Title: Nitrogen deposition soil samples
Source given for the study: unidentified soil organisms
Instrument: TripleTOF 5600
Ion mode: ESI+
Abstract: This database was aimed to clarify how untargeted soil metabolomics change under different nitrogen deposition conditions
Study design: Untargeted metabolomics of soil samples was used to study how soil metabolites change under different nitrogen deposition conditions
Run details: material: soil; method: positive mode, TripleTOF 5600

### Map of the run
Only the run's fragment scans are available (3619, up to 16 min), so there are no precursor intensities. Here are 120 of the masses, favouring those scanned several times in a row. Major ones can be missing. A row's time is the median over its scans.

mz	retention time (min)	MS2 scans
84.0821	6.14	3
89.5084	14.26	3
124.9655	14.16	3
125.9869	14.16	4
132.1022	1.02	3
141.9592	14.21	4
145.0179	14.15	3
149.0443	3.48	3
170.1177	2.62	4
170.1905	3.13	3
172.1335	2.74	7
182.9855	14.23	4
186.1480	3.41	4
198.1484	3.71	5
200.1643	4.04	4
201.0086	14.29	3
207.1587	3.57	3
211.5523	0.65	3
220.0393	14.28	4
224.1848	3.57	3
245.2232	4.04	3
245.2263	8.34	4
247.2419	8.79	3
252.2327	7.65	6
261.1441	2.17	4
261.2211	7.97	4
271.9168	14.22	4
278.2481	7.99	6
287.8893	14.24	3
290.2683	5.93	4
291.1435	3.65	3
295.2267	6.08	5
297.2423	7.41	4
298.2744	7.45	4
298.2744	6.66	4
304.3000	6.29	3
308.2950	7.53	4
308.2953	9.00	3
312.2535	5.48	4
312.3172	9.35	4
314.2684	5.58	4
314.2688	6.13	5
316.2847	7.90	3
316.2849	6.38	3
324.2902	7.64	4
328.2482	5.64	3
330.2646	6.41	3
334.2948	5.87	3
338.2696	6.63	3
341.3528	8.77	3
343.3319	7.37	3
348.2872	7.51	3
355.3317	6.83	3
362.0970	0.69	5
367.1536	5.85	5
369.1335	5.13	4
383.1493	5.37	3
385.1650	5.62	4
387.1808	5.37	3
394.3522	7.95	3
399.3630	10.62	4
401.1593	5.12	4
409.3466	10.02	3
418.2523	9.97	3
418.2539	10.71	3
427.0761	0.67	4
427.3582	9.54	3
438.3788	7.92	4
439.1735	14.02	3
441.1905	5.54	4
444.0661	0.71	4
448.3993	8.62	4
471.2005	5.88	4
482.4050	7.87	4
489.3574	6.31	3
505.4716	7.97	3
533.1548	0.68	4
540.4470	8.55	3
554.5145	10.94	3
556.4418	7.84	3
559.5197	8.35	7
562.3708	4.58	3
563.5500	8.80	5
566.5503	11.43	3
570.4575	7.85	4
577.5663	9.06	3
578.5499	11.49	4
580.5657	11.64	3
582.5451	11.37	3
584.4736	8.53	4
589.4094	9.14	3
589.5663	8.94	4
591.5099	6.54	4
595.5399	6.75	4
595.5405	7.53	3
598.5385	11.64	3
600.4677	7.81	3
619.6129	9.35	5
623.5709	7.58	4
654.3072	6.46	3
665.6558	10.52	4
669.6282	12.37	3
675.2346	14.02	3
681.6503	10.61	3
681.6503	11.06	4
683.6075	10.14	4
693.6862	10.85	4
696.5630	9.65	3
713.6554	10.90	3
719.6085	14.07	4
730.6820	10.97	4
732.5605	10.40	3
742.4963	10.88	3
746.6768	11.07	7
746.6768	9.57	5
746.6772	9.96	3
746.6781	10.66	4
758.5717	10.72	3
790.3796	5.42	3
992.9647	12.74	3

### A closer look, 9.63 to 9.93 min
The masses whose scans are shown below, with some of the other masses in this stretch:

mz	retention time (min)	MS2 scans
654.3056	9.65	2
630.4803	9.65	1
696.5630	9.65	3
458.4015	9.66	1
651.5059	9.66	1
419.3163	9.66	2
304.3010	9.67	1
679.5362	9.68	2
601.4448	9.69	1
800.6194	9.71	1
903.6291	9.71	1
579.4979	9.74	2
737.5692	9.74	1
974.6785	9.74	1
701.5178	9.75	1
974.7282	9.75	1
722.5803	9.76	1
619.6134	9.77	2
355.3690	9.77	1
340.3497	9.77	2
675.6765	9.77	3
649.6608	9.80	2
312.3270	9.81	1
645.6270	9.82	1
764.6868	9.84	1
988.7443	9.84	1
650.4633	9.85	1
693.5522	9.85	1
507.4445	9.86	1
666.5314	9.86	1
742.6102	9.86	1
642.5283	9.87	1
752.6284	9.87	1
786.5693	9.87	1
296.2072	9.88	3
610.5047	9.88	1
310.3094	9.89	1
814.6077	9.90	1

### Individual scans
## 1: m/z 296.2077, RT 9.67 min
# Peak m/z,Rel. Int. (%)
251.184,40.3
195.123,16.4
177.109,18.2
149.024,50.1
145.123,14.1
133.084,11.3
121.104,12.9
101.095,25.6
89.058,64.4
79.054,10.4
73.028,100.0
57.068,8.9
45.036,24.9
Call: C13H30NO6+; most likely C13H26O6 as [M+NH4]+. No structure assigned. Estimated probability 0.91.
Chance of each structure for C13H26O6 [M+NH4]+: CCCCOCCOCCOCCOCCOC=O (in silico) 22%; other 78%
Peaks: 251.184 C12H27O5+; 195.123 C8H19O5+; 145.123 C8H17O2+; 101.095 C6H13O+; 79.054 C6H7+; 73.028 C3H5O2+

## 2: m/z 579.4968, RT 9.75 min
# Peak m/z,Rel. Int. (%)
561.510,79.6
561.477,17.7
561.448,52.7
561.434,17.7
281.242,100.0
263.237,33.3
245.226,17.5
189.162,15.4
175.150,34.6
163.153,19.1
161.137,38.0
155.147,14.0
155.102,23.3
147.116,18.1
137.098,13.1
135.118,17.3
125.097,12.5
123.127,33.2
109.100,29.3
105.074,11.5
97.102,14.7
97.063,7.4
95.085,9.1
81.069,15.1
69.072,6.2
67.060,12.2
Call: Ion formula probably C36H67O5+.

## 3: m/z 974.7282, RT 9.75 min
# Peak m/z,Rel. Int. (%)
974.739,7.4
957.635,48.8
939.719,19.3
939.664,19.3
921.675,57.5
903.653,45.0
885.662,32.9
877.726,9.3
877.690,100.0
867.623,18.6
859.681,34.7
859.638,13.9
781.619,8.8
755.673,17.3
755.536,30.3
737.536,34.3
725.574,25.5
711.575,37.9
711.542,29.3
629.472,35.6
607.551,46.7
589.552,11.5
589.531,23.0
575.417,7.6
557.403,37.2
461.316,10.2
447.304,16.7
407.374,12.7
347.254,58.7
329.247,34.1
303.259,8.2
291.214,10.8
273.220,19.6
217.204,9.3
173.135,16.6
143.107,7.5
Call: By mass alone: 143.107 C8H15O2+. No formula scored well. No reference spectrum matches.

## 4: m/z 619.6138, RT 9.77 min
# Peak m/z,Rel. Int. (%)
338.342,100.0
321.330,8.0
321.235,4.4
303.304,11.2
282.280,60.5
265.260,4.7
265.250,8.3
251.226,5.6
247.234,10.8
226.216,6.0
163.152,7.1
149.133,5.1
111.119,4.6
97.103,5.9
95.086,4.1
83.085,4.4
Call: C40H79N2O2+; most likely C40H78N2O2 as [M+H]+. No structure assigned. Estimated probability 0.72.
Peaks: 338.342 C22H44NO+; 303.304 C22H39+; 282.280 C18H36NO+; 226.216 C14H28NO+; 149.133 C11H17+; 95.086 C7H11+; 83.085 C6H11+

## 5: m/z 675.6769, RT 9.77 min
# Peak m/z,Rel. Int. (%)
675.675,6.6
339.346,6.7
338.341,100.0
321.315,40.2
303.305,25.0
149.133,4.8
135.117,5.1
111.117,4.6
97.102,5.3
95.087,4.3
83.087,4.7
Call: Composition C44H87N2O2+; not identified further. Estimated probability 1.00. Class: Fatty Acyls.
Peaks: 675.675 C44H87N2O2+ (precursor); 338.341 C22H44NO+; 321.315 C22H41O+; 303.305 C22H39+; 149.133 C11H17+; 135.117 C10H15+; 111.117 C8H15+; 97.102 C7H13+; 95.087 C7H11+; 83.087 C6H11+

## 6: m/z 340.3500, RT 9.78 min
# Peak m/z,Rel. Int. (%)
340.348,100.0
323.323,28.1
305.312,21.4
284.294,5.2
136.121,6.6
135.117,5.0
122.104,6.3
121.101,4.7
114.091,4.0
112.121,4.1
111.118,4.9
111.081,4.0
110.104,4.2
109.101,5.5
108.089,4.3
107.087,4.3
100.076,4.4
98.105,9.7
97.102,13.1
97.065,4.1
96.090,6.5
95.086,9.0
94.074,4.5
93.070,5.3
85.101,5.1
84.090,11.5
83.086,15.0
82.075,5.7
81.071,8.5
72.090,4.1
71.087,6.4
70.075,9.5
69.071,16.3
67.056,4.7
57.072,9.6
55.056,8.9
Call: Neutral losses: NH3 to 323.323, H2O + NH3 to 305.312. By mass alone: 135.117 C10H15+, 121.101 C9H13+, 111.118 C8H15+, 111.081 C7H11O+, 109.101 C8H13+, 100.076 C5H10NO+, 97.102 C7H13+, 95.086 C7H11+, 93.070 C7H9+, 85.101 C6H13+, 83.086 C6H11+, 81.071 C6H9+. No formula scored well. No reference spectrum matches.

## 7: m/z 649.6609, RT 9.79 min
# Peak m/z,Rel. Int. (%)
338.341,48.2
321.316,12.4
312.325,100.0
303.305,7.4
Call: Ion formula probably C42H85N2O2+. Estimated probability 0.62.
Peaks: 338.341 C22H44NO+; 321.316 C22H41O+; 312.325 C20H42NO+; 303.305 C22H39+

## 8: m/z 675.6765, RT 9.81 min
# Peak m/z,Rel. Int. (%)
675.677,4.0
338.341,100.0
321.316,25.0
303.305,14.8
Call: Composition C44H87N2O2+; not identified further. Estimated probability 0.98.
Peaks: 675.677 C44H87N2O2+ (precursor); 338.341 C22H44NO+; 321.316 C22H41O+; 303.305 C22H39+

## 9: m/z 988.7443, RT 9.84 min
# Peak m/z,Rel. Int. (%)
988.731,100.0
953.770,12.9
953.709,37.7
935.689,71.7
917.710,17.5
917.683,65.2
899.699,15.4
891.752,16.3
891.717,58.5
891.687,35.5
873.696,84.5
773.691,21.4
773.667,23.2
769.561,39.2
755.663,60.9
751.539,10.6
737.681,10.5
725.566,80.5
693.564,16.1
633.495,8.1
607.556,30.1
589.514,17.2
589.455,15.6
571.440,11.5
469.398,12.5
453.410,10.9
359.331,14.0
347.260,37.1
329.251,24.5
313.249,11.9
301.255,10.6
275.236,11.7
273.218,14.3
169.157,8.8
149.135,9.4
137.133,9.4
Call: Neutral losses: H2O + NH3 to 953.709. By mass alone: 137.133 C10H17+. No formula scored well. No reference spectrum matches.

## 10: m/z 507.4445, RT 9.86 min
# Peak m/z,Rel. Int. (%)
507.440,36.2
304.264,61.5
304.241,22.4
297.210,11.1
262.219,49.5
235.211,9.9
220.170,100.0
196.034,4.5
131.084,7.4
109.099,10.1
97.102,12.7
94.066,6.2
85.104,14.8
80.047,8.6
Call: By mass alone: 97.102 C7H13+, 94.066 C6H8N+. No formula scored well. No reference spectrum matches.

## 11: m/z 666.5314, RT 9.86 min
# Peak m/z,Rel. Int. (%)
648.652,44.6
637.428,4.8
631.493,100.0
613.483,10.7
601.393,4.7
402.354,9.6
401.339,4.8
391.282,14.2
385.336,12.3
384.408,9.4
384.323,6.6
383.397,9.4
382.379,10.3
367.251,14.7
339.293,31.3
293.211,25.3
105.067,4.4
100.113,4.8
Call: Composition C39H72NO7+; not identified further. Estimated probability 0.94.
Peaks: 631.493 C39H67O6+; 613.483 C39H65O5+; 385.336 C26H43NO+•; 367.251 C21H35O5+; 339.293 C24H37N+•; 293.211 C18H29O3+

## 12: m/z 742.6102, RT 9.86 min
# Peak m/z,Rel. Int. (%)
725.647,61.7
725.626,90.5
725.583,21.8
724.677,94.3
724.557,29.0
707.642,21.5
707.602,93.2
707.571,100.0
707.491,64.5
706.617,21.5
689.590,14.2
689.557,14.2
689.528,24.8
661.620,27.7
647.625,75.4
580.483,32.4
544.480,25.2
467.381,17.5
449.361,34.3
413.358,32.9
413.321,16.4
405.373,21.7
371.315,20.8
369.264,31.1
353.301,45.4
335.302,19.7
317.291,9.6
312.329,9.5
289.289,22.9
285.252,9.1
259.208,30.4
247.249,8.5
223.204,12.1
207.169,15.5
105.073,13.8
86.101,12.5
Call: Neutral losses: NH3 to 725.583, H2O + NH3 to 707.571. No formula scored well. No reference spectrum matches.

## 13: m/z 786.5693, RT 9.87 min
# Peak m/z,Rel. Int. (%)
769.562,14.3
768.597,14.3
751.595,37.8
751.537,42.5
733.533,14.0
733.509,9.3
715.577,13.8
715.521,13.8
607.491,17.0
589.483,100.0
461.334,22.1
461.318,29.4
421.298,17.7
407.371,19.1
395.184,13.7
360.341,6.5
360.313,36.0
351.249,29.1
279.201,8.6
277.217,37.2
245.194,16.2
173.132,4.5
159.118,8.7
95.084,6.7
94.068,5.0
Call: Neutral losses: H2O + NH3 to 751.537. By mass alone: 159.118 C12H15+. No formula scored well. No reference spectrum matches.

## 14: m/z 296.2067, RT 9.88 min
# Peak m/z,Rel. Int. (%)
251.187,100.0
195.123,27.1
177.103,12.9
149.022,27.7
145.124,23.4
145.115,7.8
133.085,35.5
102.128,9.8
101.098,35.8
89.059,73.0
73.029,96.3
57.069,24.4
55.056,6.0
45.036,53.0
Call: C13H30NO6+; most likely C13H26O6 as [M+NH4]+. No structure assigned. Estimated probability 0.92.
Chance of each structure for C13H26O6 [M+NH4]+: CCCCOCCOCCOCCOCCOC=O (in silico) 22%; other 78%
Peaks: 251.187 C12H27O5+; 195.123 C8H19O5+; 89.059 C4H9O2+; 73.029 C3H5O2+; 57.069 C4H9+

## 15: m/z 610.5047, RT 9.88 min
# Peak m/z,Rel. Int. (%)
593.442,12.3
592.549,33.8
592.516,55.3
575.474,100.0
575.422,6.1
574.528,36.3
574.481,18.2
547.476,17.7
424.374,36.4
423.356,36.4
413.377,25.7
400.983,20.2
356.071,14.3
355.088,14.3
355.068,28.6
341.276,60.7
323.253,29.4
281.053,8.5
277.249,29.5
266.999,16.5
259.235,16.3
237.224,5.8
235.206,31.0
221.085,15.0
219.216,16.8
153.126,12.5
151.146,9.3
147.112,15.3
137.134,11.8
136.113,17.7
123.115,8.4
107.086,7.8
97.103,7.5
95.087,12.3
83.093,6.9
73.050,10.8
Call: Ion formula probably C36H68NO6+. A better scan would help confirm this.

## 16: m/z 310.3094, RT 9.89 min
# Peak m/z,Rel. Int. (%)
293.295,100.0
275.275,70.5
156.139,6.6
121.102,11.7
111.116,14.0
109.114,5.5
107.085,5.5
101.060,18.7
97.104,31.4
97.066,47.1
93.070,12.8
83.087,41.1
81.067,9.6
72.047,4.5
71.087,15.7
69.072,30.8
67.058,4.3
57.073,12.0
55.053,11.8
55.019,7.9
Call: Ion formula probably C20H40NO+. Some main peaks are unassigned, so the spectrum may be mixed.

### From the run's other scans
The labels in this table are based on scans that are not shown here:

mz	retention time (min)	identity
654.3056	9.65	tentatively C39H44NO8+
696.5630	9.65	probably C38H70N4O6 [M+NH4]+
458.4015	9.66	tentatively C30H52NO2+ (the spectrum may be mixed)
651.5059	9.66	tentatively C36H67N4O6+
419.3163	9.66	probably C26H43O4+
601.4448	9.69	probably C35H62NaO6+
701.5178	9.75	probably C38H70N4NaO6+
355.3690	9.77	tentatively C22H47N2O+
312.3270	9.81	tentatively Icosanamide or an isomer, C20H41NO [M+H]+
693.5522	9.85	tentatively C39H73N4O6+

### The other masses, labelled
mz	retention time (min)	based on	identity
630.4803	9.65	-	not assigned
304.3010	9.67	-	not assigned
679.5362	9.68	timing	probably [M+H]+ of the molecule that gives 696.5630 (C38H70N4O6)
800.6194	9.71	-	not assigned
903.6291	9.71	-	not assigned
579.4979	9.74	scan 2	tentatively C36H67O5+
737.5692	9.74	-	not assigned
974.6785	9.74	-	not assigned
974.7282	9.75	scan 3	not assigned
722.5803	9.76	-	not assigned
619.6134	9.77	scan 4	probably C40H78N2O2 [M+H]+
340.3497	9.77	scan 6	not assigned
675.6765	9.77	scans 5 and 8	C44H87N2O2+
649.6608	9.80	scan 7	tentatively C42H85N2O2+
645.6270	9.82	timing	probably [2M+Na]+ of the molecule that gives 312.3270 (tentatively Icosanamide or an isomer)
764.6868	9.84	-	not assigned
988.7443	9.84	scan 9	not assigned
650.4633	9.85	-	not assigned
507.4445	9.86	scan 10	not assigned
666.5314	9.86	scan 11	C39H72NO7+
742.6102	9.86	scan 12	not assigned
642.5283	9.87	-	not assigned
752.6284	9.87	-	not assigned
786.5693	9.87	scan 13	not assigned
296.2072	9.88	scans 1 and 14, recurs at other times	probably C13H26O6 [M+NH4]+ (perhaps background, or a peak's tail)
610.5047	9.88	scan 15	tentatively C36H68NO6+
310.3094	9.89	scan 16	tentatively C20H40NO+ (the spectrum may be mixed)
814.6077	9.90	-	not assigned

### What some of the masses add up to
- At 9.65 min, 2 masses probably come from one molecule, C38H70N4O6: 696.5630 [M+NH4]+ and 679.5362 [M+H]+.
- At 9.81 min, 2 masses probably come from one molecule, tentatively Icosanamide or an isomer (C20H41NO): 312.3270 [M+H]+ and 645.6270 [2M+Na]+.